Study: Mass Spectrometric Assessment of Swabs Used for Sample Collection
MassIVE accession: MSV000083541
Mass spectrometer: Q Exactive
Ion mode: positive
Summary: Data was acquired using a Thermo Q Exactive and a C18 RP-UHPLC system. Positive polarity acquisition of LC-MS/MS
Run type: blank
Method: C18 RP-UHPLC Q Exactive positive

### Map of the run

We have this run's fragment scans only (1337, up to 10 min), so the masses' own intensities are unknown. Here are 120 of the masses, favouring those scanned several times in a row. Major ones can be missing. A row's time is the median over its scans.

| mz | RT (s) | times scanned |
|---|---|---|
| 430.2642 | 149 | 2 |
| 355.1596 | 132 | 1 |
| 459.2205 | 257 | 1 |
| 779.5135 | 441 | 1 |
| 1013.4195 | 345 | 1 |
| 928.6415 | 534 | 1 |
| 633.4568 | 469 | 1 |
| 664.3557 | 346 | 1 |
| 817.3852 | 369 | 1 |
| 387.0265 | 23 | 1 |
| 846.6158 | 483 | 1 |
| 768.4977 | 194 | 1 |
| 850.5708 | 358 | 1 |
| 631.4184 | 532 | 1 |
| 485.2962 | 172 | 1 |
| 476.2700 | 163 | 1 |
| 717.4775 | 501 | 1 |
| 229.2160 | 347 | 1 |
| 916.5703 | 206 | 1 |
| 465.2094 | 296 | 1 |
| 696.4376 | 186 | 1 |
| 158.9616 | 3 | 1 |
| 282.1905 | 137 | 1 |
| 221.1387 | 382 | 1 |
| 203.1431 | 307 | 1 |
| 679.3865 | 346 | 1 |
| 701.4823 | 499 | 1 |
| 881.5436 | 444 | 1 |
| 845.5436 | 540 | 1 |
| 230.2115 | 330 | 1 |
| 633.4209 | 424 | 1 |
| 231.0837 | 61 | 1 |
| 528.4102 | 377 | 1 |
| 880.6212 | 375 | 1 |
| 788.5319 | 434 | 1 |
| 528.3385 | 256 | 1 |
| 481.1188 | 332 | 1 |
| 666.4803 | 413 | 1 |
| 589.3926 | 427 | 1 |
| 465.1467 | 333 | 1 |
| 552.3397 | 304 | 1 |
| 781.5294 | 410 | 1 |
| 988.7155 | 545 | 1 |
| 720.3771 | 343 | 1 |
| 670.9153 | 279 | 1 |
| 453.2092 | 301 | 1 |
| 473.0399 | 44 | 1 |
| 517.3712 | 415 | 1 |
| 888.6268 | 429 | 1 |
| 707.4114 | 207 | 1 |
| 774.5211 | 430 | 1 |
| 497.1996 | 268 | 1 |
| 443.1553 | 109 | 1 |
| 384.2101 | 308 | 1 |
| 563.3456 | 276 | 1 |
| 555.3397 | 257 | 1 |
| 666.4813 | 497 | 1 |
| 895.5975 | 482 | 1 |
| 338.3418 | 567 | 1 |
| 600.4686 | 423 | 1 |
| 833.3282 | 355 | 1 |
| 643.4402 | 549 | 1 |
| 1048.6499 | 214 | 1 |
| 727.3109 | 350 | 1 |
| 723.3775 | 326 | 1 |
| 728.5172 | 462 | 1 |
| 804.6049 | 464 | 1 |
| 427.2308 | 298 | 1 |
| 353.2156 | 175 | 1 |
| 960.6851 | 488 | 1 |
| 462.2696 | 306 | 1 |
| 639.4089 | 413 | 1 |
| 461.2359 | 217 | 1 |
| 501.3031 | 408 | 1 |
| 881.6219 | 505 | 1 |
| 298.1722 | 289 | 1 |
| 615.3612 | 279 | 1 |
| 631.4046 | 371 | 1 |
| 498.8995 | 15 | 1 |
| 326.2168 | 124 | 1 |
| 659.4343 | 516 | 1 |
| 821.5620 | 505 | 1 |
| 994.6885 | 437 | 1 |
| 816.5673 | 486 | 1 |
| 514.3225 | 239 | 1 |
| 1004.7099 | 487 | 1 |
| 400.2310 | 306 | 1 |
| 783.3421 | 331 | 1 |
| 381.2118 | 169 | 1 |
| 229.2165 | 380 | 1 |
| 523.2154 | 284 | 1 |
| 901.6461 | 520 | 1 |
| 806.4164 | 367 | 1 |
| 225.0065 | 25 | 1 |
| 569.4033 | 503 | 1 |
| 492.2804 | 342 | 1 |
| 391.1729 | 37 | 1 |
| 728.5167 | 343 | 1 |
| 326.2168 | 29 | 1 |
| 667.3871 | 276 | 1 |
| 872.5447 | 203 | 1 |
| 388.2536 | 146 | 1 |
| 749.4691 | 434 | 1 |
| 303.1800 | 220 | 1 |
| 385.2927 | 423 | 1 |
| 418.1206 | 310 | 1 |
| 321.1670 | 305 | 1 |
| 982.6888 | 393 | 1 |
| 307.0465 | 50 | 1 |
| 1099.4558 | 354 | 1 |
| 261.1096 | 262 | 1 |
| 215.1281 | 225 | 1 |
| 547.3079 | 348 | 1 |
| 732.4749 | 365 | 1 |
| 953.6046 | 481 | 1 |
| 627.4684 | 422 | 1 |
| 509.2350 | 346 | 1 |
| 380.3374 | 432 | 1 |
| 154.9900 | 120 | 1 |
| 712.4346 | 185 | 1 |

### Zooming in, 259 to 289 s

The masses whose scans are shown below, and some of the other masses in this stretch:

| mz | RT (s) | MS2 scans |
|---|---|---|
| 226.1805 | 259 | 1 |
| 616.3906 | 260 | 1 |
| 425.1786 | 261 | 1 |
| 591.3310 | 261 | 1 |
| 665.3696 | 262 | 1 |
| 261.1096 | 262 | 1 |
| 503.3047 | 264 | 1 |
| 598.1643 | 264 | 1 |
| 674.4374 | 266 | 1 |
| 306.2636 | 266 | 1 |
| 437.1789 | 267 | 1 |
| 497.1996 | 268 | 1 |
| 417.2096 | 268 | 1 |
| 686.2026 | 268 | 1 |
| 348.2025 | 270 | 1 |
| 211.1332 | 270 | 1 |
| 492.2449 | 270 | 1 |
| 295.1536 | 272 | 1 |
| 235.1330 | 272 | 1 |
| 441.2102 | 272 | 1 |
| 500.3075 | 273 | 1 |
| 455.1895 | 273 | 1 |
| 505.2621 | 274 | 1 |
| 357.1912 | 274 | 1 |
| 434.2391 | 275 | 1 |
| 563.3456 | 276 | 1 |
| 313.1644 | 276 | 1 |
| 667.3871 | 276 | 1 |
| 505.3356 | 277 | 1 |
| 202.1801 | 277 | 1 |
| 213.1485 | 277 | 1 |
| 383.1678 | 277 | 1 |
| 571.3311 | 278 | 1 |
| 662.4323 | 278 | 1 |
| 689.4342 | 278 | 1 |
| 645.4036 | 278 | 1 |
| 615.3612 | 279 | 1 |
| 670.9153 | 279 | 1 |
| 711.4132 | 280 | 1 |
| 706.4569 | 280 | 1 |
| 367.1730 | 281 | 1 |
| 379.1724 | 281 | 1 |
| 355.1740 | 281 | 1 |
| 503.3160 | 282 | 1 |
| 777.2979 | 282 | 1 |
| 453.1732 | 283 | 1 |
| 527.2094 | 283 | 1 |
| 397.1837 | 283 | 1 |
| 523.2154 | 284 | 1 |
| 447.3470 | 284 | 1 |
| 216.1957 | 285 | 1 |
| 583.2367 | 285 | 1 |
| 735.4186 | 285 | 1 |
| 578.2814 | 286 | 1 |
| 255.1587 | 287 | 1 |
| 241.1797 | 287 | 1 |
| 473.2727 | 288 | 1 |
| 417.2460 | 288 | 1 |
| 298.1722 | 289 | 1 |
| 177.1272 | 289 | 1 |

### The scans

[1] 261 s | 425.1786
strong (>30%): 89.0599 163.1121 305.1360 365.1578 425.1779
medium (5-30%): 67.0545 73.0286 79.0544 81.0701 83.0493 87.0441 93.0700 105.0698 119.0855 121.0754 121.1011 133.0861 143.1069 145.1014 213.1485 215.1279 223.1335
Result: Likely formula C19H30O9 ([M+Na]+, ion C19H30NaO9+). (p = 0.98).
Peak assignments:
- m/z 67.0545 C5H7+
- m/z 73.0286 C3H5O2+
- m/z 79.0544 C6H7+
- m/z 81.0701 C6H9+
- m/z 83.0493 C5H7O+
- m/z 87.0441 C4H7O2+
- m/z 89.0599 C4H9O2+
- m/z 93.0700 C7H9+
- m/z 105.0698 C8H9+
- m/z 119.0855 C9H11+
- m/z 121.1011 C9H13+
- m/z 143.1069 C8H15O2+
- m/z 145.1014 C11H13+
- m/z 163.1121 C11H15O+
- m/z 213.1485 C12H21O3+
- m/z 215.1279 C11H19O4+
- m/z 223.1335 C13H19O3+
- m/z 305.1360 C15H22NaO5+
- m/z 365.1578 C17H26NaO7+ loss of C2H4O2
- m/z 425.1779 precursor

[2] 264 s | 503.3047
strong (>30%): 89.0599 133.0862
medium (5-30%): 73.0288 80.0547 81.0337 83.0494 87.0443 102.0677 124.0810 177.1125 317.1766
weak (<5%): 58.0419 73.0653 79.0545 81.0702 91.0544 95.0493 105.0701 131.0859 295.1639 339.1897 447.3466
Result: Tentatively undecaethylene glycol, OCCOCCOCCOCCOCCOCCOCCOCCOCCOCCOCCO (C22H46O12, [M+H]+). A better scan would help confirm this. (p = 0.66).
Structure candidates for C22H46O12 [M+H]+, most likely first:
- undecaethylene glycol, OCCOCCOCCOCCOCCOCCOCCOCCOCCOCCOCCO: 0.66
- none of these: 0.34
Peak assignments:
- m/z 73.0288 C3H5O2+
- m/z 73.0653 C4H9O+
- m/z 79.0545 C6H7+
- m/z 81.0337 C5H5O+
- m/z 81.0702 C6H9+
- m/z 83.0494 C5H7O+
- m/z 87.0443 C4H7O2+
- m/z 89.0599 C4H9O2+

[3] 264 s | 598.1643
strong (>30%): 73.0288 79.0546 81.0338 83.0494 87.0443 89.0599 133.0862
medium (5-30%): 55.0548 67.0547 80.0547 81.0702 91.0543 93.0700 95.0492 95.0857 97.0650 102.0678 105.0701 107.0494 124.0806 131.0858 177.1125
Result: Small ions: 131.0858 C10H11+, 107.0494 C7H7O+, 105.0701 C8H9+, 97.0650 C6H9O+, 95.0857 C7H11+, 95.0492 C6H7O+, 93.0700 C7H9+, 91.0543 C7H7+, 89.0599 C4H9O2+, 87.0443 C4H7O2+, 83.0494 C5H7O+, 81.0702 C6H9+, 81.0338 C5H5O+, 79.0546 C6H7+, 73.0288 C3H5O2+, 67.0547 C5H7+, 55.0548 C4H7+. No formula scored well. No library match.

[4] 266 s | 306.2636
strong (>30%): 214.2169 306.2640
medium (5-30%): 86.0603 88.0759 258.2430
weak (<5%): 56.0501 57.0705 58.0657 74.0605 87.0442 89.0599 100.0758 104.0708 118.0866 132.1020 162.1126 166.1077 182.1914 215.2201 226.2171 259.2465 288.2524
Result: Tentative composition C16H36NO4+. (p = 0.89).
Peak assignments:
- m/z 56.0501 C3H6N+
- m/z 57.0705 C4H9+
- m/z 58.0657 C3H8N+
- m/z 74.0605 C3H8NO+
- m/z 86.0603 C4H8NO+
- m/z 88.0759 C4H10NO+
- m/z 104.0708 C4H10NO2+
- m/z 132.1020 C6H14NO2+
- m/z 162.1126 C7H16NO3+
- m/z 166.1077 C6H16NO4+
- m/z 214.2169 C13H28NO+ loss of C3H8O3
- m/z 258.2430 C15H32NO2+ loss of CH4O2
- m/z 288.2524 C16H34NO3+ loss of H2O
- m/z 306.2640 precursor

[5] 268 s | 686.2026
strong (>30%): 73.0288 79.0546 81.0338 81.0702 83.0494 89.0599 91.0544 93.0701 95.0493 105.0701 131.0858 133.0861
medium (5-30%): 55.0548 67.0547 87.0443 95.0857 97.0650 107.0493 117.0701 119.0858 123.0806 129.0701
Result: Small ions: 131.0858 C10H11+, 129.0701 C10H9+, 123.0806 C8H11O+, 119.0858 C9H11+, 117.0701 C9H9+, 107.0493 C7H7O+, 105.0701 C8H9+, 97.0650 C6H9O+, 95.0857 C7H11+, 95.0493 C6H7O+, 93.0701 C7H9+, 91.0544 C7H7+, 89.0599 C4H9O2+, 87.0443 C4H7O2+, 83.0494 C5H7O+, 81.0702 C6H9+, 81.0338 C5H5O+, 79.0546 C6H7+, 73.0288 C3H5O2+, 67.0547 C5H7+, 55.0548 C4H7+. Formula candidates: C40H32NO10+ 0.17. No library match.

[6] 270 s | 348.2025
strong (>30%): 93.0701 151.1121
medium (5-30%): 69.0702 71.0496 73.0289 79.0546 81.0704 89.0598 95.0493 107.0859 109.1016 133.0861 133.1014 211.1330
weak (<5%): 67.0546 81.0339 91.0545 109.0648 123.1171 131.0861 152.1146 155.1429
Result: Likely formula C16H26O7 ([M+NH4]+, ion C16H30NO7+). (p = 0.98).
Peak assignments:
- m/z 67.0546 C5H7+
- m/z 69.0702 C5H9+
- m/z 71.0496 C4H7O+
- m/z 73.0289 C3H5O2+
- m/z 79.0546 C6H7+
- m/z 81.0704 C6H9+
- m/z 89.0598 C4H9O2+
- m/z 93.0701 C7H9+
- m/z 95.0493 C6H7O+
- m/z 107.0859 C8H11+
- m/z 109.1016 C8H13+
- m/z 151.1121 C10H15O+
- m/z 211.1330 C12H19O3+

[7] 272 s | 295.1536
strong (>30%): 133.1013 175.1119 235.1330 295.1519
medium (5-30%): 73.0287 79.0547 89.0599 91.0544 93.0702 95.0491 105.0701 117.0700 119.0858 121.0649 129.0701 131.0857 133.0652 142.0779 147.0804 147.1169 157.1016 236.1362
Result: Likely formula C16H22O5 ([M+H]+, ion C16H23O5+). (p = 0.99).
Peak assignments:
- m/z 73.0287 C3H5O2+
- m/z 79.0547 C6H7+
- m/z 89.0599 C4H9O2+
- m/z 91.0544 C7H7+
- m/z 93.0702 C7H9+
- m/z 95.0491 C6H7O+
- m/z 105.0701 C8H9+
- m/z 117.0700 C9H9+
- m/z 119.0858 C9H11+
- m/z 121.0649 C8H9O+
- m/z 129.0701 C10H9+
- m/z 131.0857 C10H11+
- m/z 133.0652 C9H9O+
- m/z 142.0779 C11H10+•
- m/z 147.0804 C10H11O+
- m/z 147.1169 C11H15+
- m/z 157.1016 C12H13+
- m/z 175.1119 C12H15O+
- m/z 235.1330 C14H19O3+ loss of C2H4O2
- m/z 295.1519 precursor

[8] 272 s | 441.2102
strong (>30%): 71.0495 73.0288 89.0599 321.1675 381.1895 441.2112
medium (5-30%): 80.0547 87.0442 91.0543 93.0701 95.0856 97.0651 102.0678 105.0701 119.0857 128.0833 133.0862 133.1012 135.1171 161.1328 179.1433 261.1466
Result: Likely formula C20H34O9 ([M+Na]+, ion C20H34NaO9+). (p = 0.90).
Peak assignments:
- m/z 71.0495 C4H7O+
- m/z 73.0288 C3H5O2+
- m/z 87.0442 C4H7O2+
- m/z 89.0599 C4H9O2+
- m/z 91.0543 C7H7+
- m/z 93.0701 C7H9+
- m/z 95.0856 C7H11+
- m/z 97.0651 C6H9O+
- m/z 105.0701 C8H9+
- m/z 119.0857 C9H11+
- m/z 135.1171 C10H15+
- m/z 161.1328 C12H17+
- m/z 179.1433 C12H19O+
- m/z 261.1466 C14H22NaO3+
- m/z 321.1675 C16H26NaO5+
- m/z 381.1895 C18H30NaO7+ loss of C2H4O2
- m/z 441.2112 precursor

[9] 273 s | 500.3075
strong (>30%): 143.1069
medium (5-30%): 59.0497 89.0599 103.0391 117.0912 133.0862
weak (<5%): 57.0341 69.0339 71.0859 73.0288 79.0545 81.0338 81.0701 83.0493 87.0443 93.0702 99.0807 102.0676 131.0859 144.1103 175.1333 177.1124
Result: Tentatively CCCCCC(=O)OCCOCCOCCOCCOCCOCCOCCOCC(=O)O (C22H42O11, [M+NH4]+). (p = 0.52). Class: Carboxylic acids and derivatives.
Structure candidates for C22H42O11 [M+NH4]+, most likely first:
- CCCCCC(=O)OCCOCCOCCOCCOCCOCCOCCOCC(=O)O: 0.52
- none of these: 0.48
Peak assignments:
- m/z 59.0497 C3H7O+
- m/z 89.0599 C4H9O2+
- m/z 103.0391 C4H7O3+
- m/z 117.0912 C6H13O2+
- m/z 143.1069 C8H15O2+

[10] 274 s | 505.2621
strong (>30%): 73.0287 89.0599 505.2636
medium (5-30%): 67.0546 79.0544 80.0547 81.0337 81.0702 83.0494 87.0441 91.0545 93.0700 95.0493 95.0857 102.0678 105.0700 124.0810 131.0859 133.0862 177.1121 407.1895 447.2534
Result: Elutes with scan 9, and together they fit one molecule, C22H42O11, as [M+NH4]+ there and [M+Na]+ here. That would make the ion C22H42NaO11+.
Peak assignments:
- m/z 67.0546 C5H7+
- m/z 73.0287 C3H5O2+
- m/z 79.0544 C6H7+
- m/z 81.0337 C5H5O+
- m/z 81.0702 C6H9+
- m/z 83.0494 C5H7O+
- m/z 87.0441 C4H7O2+
- m/z 89.0599 C4H9O2+
- m/z 91.0545 C7H7+
- m/z 93.0700 C7H9+
- m/z 95.0493 C6H7O+
- m/z 95.0857 C7H11+
- m/z 105.0700 C8H9+
- m/z 131.0859 C10H11+
- m/z 407.1895 C16H32NaO10+ loss of C6H10O
- m/z 505.2636 precursor

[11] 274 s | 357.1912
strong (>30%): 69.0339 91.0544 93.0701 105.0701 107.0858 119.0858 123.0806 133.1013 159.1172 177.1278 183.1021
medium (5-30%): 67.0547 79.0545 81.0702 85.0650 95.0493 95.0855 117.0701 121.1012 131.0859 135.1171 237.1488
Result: The ion is C18H29O7+. (p = 1.00).
Peak assignments:
- m/z 67.0547 C5H7+
- m/z 69.0339 C4H5O+
- m/z 79.0545 C6H7+
- m/z 81.0702 C6H9+
- m/z 85.0650 C5H9O+
- m/z 91.0544 C7H7+
- m/z 93.0701 C7H9+
- m/z 95.0493 C6H7O+
- m/z 95.0855 C7H11+
- m/z 105.0701 C8H9+
- m/z 107.0858 C8H11+
- m/z 117.0701 C9H9+
- m/z 119.0858 C9H11+
- m/z 121.1012 C9H13+
- m/z 123.0806 C8H11O+
- m/z 131.0859 C10H11+
- m/z 135.1171 C10H15+
- m/z 159.1172 C12H15+
- m/z 177.1278 C12H17O+
- m/z 183.1021 C10H15O3+
- m/z 237.1488 C14H21O3+

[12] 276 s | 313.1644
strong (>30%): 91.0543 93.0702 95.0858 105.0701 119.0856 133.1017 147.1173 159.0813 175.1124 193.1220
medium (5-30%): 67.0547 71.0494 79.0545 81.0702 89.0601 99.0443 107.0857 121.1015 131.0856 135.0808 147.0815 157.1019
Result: Likely formula C16H24O6 ([M+H]+, ion C16H25O6+). (p = 0.95).
Peak assignments:
- m/z 67.0547 C5H7+
- m/z 71.0494 C4H7O+
- m/z 79.0545 C6H7+
- m/z 81.0702 C6H9+
- m/z 89.0601 C4H9O2+
- m/z 91.0543 C7H7+
- m/z 93.0702 C7H9+
- m/z 95.0858 C7H11+
- m/z 99.0443 C5H7O2+
- m/z 105.0701 C8H9+
- m/z 107.0857 C8H11+
- m/z 119.0856 C9H11+
- m/z 121.1015 C9H13+
- m/z 131.0856 C10H11+
- m/z 135.0808 C9H11O+
- m/z 147.0815 C10H11O+
- m/z 147.1173 C11H15+
- m/z 157.1019 C12H13+
- m/z 159.0813 C11H11O+
- m/z 175.1124 C12H15O+
- m/z 193.1220 C12H17O2+

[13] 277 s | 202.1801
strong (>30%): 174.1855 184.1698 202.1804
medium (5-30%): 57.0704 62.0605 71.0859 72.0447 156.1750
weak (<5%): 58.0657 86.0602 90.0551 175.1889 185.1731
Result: Likely formula C11H23NO2 ([M+H]+, ion C11H24NO2+). (p = 0.99). Class: Carboxylic acids and derivatives.
Structure candidates for C11H23NO2 [M+H]+, most likely first:
- CCCCCCCCN(C=O)CCO (in silico): 0.19
- none of these: 0.81
Peak assignments:
- m/z 57.0704 C4H9+
- m/z 62.0605 C2H8NO+
- m/z 71.0859 C5H11+
- m/z 72.0447 C3H6NO+
- m/z 156.1750 C10H22N+ loss of CH2O2
- m/z 174.1855 C10H24NO+ loss of CO
- m/z 184.1698 C11H22NO+ loss of H2O
- m/z 202.1804 precursor

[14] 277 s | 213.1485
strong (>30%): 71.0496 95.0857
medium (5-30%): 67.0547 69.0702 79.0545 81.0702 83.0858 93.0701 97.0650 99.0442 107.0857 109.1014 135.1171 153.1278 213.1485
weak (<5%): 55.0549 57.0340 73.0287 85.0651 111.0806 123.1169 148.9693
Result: The ion is C12H21O3+. (p = 1.00).
Peak assignments:
- m/z 55.0549 C4H7+
- m/z 57.0340 C3H5O+
- m/z 67.0547 C5H7+
- m/z 69.0702 C5H9+
- m/z 71.0496 C4H7O+
- m/z 73.0287 C3H5O2+
- m/z 79.0545 C6H7+
- m/z 81.0702 C6H9+
- m/z 83.0858 C6H11+
- m/z 93.0701 C7H9+
- m/z 95.0857 C7H11+
- m/z 97.0650 C6H9O+
- m/z 99.0442 C5H7O2+
- m/z 107.0857 C8H11+
- m/z 109.1014 C8H13+
- m/z 135.1171 C10H15+ loss of C2H6O3
- m/z 153.1278 C10H17O+ loss of C2H4O2
- m/z 213.1485 precursor

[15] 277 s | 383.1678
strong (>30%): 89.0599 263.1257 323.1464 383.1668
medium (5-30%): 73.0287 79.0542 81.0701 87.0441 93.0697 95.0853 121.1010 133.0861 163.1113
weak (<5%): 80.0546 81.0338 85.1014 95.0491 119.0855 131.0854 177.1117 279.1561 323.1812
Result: Likely formula C17H28O8 ([M+Na]+, ion C17H28NaO8+). (p = 0.97).
Peak assignments:
- m/z 73.0287 C3H5O2+
- m/z 79.0542 C6H7+
- m/z 81.0338 C5H5O+
- m/z 81.0701 C6H9+
- m/z 85.1014 C6H13+
- m/z 87.0441 C4H7O2+
- m/z 89.0599 C4H9O2+
- m/z 93.0697 C7H9+
- m/z 95.0491 C6H7O+
- m/z 95.0853 C7H11+
- m/z 119.0855 C9H11+
- m/z 121.1010 C9H13+
- m/z 131.0854 C10H11+
- m/z 163.1113 C11H15O+
- m/z 263.1257 C13H20NaO4+
- m/z 279.1561 C14H24NaO4+
- m/z 323.1464 C15H24NaO6+ loss of C2H4O2
- m/z 383.1668 precursor

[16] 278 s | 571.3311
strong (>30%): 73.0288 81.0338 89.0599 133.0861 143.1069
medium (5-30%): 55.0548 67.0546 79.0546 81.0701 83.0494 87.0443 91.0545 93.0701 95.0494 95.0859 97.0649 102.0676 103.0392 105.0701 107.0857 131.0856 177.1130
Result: Tentative composition C26H51O13+. Another ion of the same compound would help confirm this. (p = 0.62).
Peak assignments:
- m/z 55.0548 C4H7+
- m/z 67.0546 C5H7+
- m/z 73.0288 C3H5O2+
- m/z 79.0546 C6H7+
- m/z 81.0338 C5H5O+
- m/z 81.0701 C6H9+
- m/z 83.0494 C5H7O+
- m/z 87.0443 C4H7O2+
- m/z 89.0599 C4H9O2+
- m/z 91.0545 C7H7+
- m/z 93.0701 C7H9+
- m/z 95.0494 C6H7O+
- m/z 95.0859 C7H11+
- m/z 97.0649 C6H9O+
- m/z 103.0392 C4H7O3+
- m/z 105.0701 C8H9+
- m/z 107.0857 C8H11+
- m/z 131.0856 C10H11+
- m/z 143.1069 C8H15O2+

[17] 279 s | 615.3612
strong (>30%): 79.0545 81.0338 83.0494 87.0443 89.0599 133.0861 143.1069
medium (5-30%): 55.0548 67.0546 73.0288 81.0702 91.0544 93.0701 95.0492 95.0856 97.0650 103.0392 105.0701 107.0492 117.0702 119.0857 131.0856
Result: Small ions: 143.1069 C8H15O2+, 131.0856 C10H11+, 119.0857 C9H11+, 117.0702 C9H9+, 107.0492 C7H7O+, 105.0701 C8H9+, 103.0392 C4H7O3+, 97.0650 C6H9O+, 95.0856 C7H11+, 95.0492 C6H7O+, 93.0701 C7H9+, 91.0544 C7H7+, 89.0599 C4H9O2+, 87.0443 C4H7O2+, 83.0494 C5H7O+, 81.0702 C6H9+, 81.0338 C5H5O+, 79.0545 C6H7+, 73.0288 C3H5O2+, 67.0546 C5H7+, 55.0548 C4H7+. No formula scored well. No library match.

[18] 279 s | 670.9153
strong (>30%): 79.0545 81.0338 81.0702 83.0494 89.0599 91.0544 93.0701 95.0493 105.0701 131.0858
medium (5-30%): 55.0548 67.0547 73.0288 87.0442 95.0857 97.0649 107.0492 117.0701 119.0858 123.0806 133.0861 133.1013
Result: Small ions: 131.0858 C10H11+, 123.0806 C8H11O+, 119.0858 C9H11+, 117.0701 C9H9+, 107.0492 C7H7O+, 105.0701 C8H9+, 97.0649 C6H9O+, 95.0857 C7H11+, 95.0493 C6H7O+, 93.0701 C7H9+, 91.0544 C7H7+, 89.0599 C4H9O2+, 87.0442 C4H7O2+, 83.0494 C5H7O+, 81.0702 C6H9+, 81.0338 C5H5O+, 79.0545 C6H7+, 73.0288 C3H5O2+, 67.0547 C5H7+, 55.0548 C4H7+. No formula scored well. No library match.

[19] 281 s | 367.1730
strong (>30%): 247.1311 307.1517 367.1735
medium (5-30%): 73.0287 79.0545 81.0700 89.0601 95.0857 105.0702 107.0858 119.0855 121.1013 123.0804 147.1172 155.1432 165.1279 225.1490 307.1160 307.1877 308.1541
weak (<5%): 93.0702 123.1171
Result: Likely formula C17H28O7 ([M+Na]+, ion C17H28NaO7+). (p = 0.95). Class: Carboxylic acids and derivatives.
Peak assignments:
- m/z 73.0287 C3H5O2+
- m/z 79.0545 C6H7+
- m/z 81.0700 C6H9+
- m/z 89.0601 C4H9O2+
- m/z 95.0857 C7H11+
- m/z 105.0702 C8H9+
- m/z 107.0858 C8H11+
- m/z 119.0855 C9H11+
- m/z 121.1013 C9H13+
- m/z 123.0804 C8H11O+
- m/z 147.1172 C11H15+
- m/z 155.1432 C10H19O+
- m/z 165.1279 C11H17O+
- m/z 225.1490 C13H21O3+
- m/z 247.1311 C13H20NaO3+
- m/z 307.1160 C14H20NaO6+ loss of C3H8O
- m/z 307.1517 C15H24NaO5+ loss of C2H4O2
- m/z 367.1735 precursor

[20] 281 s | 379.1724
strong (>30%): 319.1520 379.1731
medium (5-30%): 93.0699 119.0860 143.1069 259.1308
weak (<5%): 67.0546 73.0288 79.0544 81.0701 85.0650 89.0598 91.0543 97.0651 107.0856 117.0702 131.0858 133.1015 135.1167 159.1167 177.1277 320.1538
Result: Likely formula C18H28O7 ([M+Na]+, ion C18H28NaO7+). (p = 0.96).
Peak assignments:
- m/z 79.0544 C6H7+
- m/z 81.0701 C6H9+
- m/z 89.0598 C4H9O2+
- m/z 91.0543 C7H7+
- m/z 93.0699 C7H9+
- m/z 97.0651 C6H9O+
- m/z 107.0856 C8H11+
- m/z 119.0860 C9H11+
- m/z 131.0858 C10H11+
- m/z 135.1167 C10H15+
- m/z 143.1069 C8H15O2+
- m/z 159.1167 C12H15+
- m/z 177.1277 C12H17O+
- m/z 259.1308 C14H20NaO3+
- m/z 319.1520 C16H24NaO5+ loss of C2H4O2
- m/z 379.1731 precursor

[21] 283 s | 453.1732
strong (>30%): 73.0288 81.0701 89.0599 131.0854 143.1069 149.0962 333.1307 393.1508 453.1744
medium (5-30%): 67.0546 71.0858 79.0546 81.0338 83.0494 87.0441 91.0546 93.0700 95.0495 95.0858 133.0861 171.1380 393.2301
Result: Likely formula C20H30O10 ([M+Na]+, ion C20H30NaO10+). (p = 0.97). Class: Carboxylic acids and derivatives.
Peak assignments:
- m/z 67.0546 C5H7+
- m/z 71.0858 C5H11+
- m/z 73.0288 C3H5O2+
- m/z 79.0546 C6H7+
- m/z 81.0338 C5H5O+
- m/z 81.0701 C6H9+
- m/z 83.0494 C5H7O+
- m/z 87.0441 C4H7O2+
- m/z 89.0599 C4H9O2+
- m/z 91.0546 C7H7+
- m/z 93.0700 C7H9+
- m/z 95.0495 C6H7O+
- m/z 95.0858 C7H11+
- m/z 131.0854 C10H11+
- m/z 143.1069 C8H15O2+
- m/z 149.0962 C10H13O+
- m/z 171.1380 C10H19O2+
- m/z 333.1307 C16H22NaO6+
- m/z 393.1508 C18H26NaO8+ loss of C2H4O2
- m/z 453.1744 precursor

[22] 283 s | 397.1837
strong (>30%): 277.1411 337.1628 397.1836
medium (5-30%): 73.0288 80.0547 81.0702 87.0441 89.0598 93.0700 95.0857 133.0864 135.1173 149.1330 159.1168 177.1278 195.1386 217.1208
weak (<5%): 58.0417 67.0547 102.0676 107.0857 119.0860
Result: Likely formula C18H30O8 ([M+Na]+, ion C18H30NaO8+). (p = 0.99). Class: Carboxylic acids and derivatives.
Peak assignments:
- m/z 67.0547 C5H7+
- m/z 73.0288 C3H5O2+
- m/z 81.0702 C6H9+
- m/z 87.0441 C4H7O2+
- m/z 89.0598 C4H9O2+
- m/z 93.0700 C7H9+
- m/z 95.0857 C7H11+
- m/z 107.0857 C8H11+
- m/z 119.0860 C9H11+
- m/z 135.1173 C10H15+
- m/z 149.1330 C11H17+
- m/z 159.1168 C12H15+
- m/z 177.1278 C12H17O+
- m/z 195.1386 C12H19O2+
- m/z 217.1208 C12H18NaO2+
- m/z 277.1411 C14H22NaO4+
- m/z 337.1628 C16H26NaO6+ loss of C2H4O2
- m/z 397.1836 precursor

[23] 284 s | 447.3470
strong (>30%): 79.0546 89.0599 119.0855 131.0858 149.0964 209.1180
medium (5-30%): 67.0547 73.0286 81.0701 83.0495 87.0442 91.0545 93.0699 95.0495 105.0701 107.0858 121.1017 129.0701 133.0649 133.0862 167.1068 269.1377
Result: The ion is C28H47O4+. (p = 0.95).
Peak assignments:
- m/z 67.0547 C5H7+
- m/z 73.0286 C3H5O2+
- m/z 79.0546 C6H7+
- m/z 81.0701 C6H9+
- m/z 83.0495 C5H7O+
- m/z 87.0442 C4H7O2+
- m/z 91.0545 C7H7+
- m/z 93.0699 C7H9+
- m/z 95.0495 C6H7O+
- m/z 105.0701 C8H9+
- m/z 107.0858 C8H11+
- m/z 119.0855 C9H11+
- m/z 121.1017 C9H13+
- m/z 129.0701 C10H9+
- m/z 131.0858 C10H11+
- m/z 133.0649 C9H9O+
- m/z 149.0964 C10H13O+
- m/z 167.1068 C10H15O2+
- m/z 209.1180 C12H17O3+

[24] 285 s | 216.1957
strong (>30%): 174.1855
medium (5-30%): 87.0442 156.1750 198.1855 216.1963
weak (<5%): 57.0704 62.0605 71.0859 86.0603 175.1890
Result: The ion is C12H26NO2+. (p = 1.00). Class: Carboxylic acids and derivatives.
Peak assignments:
- m/z 87.0442 C4H7O2+
- m/z 156.1750 C10H22N+ loss of C2H4O2
- m/z 174.1855 C10H24NO+ loss of C2H2O
- m/z 198.1855 C12H24NO+ loss of H2O
- m/z 216.1963 precursor

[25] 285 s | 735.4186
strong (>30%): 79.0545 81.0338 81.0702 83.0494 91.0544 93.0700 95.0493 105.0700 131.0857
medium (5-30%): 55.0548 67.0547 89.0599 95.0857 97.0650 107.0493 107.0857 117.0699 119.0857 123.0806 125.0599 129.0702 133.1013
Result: Small ions: 131.0857 C10H11+, 129.0702 C10H9+, 125.0599 C7H9O2+, 123.0806 C8H11O+, 119.0857 C9H11+, 117.0699 C9H9+, 107.0857 C8H11+, 107.0493 C7H7O+, 105.0700 C8H9+, 97.0650 C6H9O+, 95.0857 C7H11+, 95.0493 C6H7O+, 93.0700 C7H9+, 91.0544 C7H7+, 89.0599 C4H9O2+, 83.0494 C5H7O+, 81.0702 C6H9+, 81.0338 C5H5O+, 79.0545 C6H7+, 67.0547 C5H7+, 55.0548 C4H7+. Formula candidates: C36H63O15+ 0.14. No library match.

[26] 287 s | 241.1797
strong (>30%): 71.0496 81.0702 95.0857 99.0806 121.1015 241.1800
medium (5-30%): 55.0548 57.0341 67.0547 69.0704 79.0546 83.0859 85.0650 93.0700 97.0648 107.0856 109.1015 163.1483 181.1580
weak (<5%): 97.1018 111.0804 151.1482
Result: The ion is C14H25O3+. (p = 0.99).
Peak assignments:
- m/z 55.0548 C4H7+
- m/z 57.0341 C3H5O+
- m/z 67.0547 C5H7+
- m/z 69.0704 C5H9+
- m/z 71.0496 C4H7O+
- m/z 79.0546 C6H7+
- m/z 81.0702 C6H9+
- m/z 83.0859 C6H11+
- m/z 85.0650 C5H9O+
- m/z 93.0700 C7H9+
- m/z 95.0857 C7H11+
- m/z 97.0648 C6H9O+
- m/z 97.1018 C7H13+
- m/z 99.0806 C6H11O+
- m/z 107.0856 C8H11+
- m/z 109.1015 C8H13+
- m/z 111.0804 C7H11O+
- m/z 121.1015 C9H13+
- m/z 151.1482 C11H19+ loss of C3H6O3
- m/z 163.1483 C12H19+ loss of C2H6O3
- m/z 181.1580 C12H21O+ loss of C2H4O2
- m/z 241.1800 precursor

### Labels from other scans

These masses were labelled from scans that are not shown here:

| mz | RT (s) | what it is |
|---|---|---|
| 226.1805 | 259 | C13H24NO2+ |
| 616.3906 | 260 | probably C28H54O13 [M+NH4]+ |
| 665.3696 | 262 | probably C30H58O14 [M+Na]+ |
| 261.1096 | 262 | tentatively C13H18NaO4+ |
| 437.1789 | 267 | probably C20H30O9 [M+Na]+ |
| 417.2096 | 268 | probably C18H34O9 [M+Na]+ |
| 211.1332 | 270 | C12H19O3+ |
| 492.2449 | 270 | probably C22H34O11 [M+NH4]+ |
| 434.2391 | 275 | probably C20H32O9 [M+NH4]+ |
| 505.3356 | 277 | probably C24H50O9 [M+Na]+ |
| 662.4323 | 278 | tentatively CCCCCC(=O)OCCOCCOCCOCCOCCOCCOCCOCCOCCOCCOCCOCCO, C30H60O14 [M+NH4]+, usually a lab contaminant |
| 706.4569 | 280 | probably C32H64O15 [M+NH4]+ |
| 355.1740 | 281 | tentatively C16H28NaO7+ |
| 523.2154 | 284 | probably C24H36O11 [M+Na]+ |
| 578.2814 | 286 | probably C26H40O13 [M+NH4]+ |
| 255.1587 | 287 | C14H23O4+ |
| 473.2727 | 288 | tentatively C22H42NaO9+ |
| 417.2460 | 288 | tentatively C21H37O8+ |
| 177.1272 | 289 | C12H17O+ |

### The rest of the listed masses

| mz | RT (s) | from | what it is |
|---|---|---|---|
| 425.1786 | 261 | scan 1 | probably C19H30O9 [M+Na]+ |
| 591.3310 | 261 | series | likely a PEG-type polymer or detergent, one of a series 44.026 Da apart in neutral mass |
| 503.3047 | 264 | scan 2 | tentatively undecaethylene glycol, C22H46O12 [M+H]+, usually a lab contaminant |
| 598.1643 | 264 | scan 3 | unknown |
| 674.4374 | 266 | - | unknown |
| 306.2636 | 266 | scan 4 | tentatively C16H36NO4+ |
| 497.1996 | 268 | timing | probably [M+Na]+ of the molecule that gives 492.2449 (C22H34O11) |
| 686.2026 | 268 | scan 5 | unknown |
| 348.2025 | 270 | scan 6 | probably C16H26O7 [M+NH4]+ |
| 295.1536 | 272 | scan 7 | probably C16H22O5 [M+H]+ |
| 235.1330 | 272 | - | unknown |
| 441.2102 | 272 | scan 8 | probably C20H34O9 [M+Na]+ |
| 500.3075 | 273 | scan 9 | tentatively CCCCCC(=O)OCCOCCOCCOCCOCCOCCOCCOCC(=O)O, C22H42O11 [M+NH4]+, usually a lab contaminant |
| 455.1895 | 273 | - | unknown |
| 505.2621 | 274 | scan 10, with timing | probably [M+Na]+ of the molecule that gives 500.3075 (tentatively CCCCCC(=O)OCCOCCOCCOCCOCCOCCOCCOCC(=O)O), usually a lab contaminant |
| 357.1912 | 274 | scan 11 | C18H29O7+ |
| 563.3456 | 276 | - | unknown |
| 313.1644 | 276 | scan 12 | probably C16H24O6 [M+H]+ |
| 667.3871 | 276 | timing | probably [M+Na]+ of the molecule that gives 662.4323 (C30H60O14), usually a lab contaminant |
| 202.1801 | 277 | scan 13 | probably C11H23NO2 [M+H]+ |
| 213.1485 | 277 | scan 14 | C12H21O3+ |
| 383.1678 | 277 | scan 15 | probably C17H28O8 [M+Na]+ |
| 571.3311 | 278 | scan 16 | tentatively C26H51O13+ |
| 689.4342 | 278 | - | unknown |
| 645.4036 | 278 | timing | probably [M+H]+ of the molecule that gives 662.4323 (C30H60O14), usually a lab contaminant |
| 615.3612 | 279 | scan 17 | unknown |
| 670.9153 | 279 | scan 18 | unknown |
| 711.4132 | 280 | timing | probably [M+Na]+ of the molecule that gives 706.4569 (C32H64O15) |
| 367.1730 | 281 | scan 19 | probably C17H28O7 [M+Na]+ |
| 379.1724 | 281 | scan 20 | probably C18H28O7 [M+Na]+ |
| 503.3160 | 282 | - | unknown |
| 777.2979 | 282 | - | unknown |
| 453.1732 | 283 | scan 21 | probably C20H30O10 [M+Na]+ |
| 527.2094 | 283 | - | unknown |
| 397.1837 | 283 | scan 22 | probably C18H30O8 [M+Na]+ |
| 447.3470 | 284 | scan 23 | C28H47O4+ |
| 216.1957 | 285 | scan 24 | C12H26NO2+ |
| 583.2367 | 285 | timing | probably [M+Na]+ of the molecule that gives 578.2814 (C26H40O13) |
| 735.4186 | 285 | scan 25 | unknown |
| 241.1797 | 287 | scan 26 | C14H25O3+ |
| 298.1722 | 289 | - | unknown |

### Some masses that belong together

- At 270 s, 2 masses probably come from one molecule, C22H34O11: 492.2449 [M+NH4]+ and 497.1996 [M+Na]+.
- At 273 s, 2 masses probably come from one molecule, tentatively CCCCCC(=O)OCCOCCOCCOCCOCCOCCOCCOCC(=O)O (C22H42O11), usually a lab contaminant: 500.3075 [M+NH4]+ and 505.2621 [M+Na]+.
- At 278 s, 3 masses probably come from one molecule, tentatively CCCCCC(=O)OCCOCCOCCOCCOCCOCCOCCOCCOCCOCCOCCOCCO (C30H60O14), usually a lab contaminant: 662.4323 [M+NH4]+, 645.4036 [M+H]+ and 667.3871 [M+Na]+.
- At 280 s, 2 masses probably come from one molecule, C32H64O15: 706.4569 [M+NH4]+ and 711.4132 [M+Na]+.
- At 286 s, 2 masses probably come from one molecule, C26H40O13: 578.2814 [M+NH4]+ and 583.2367 [M+Na]+.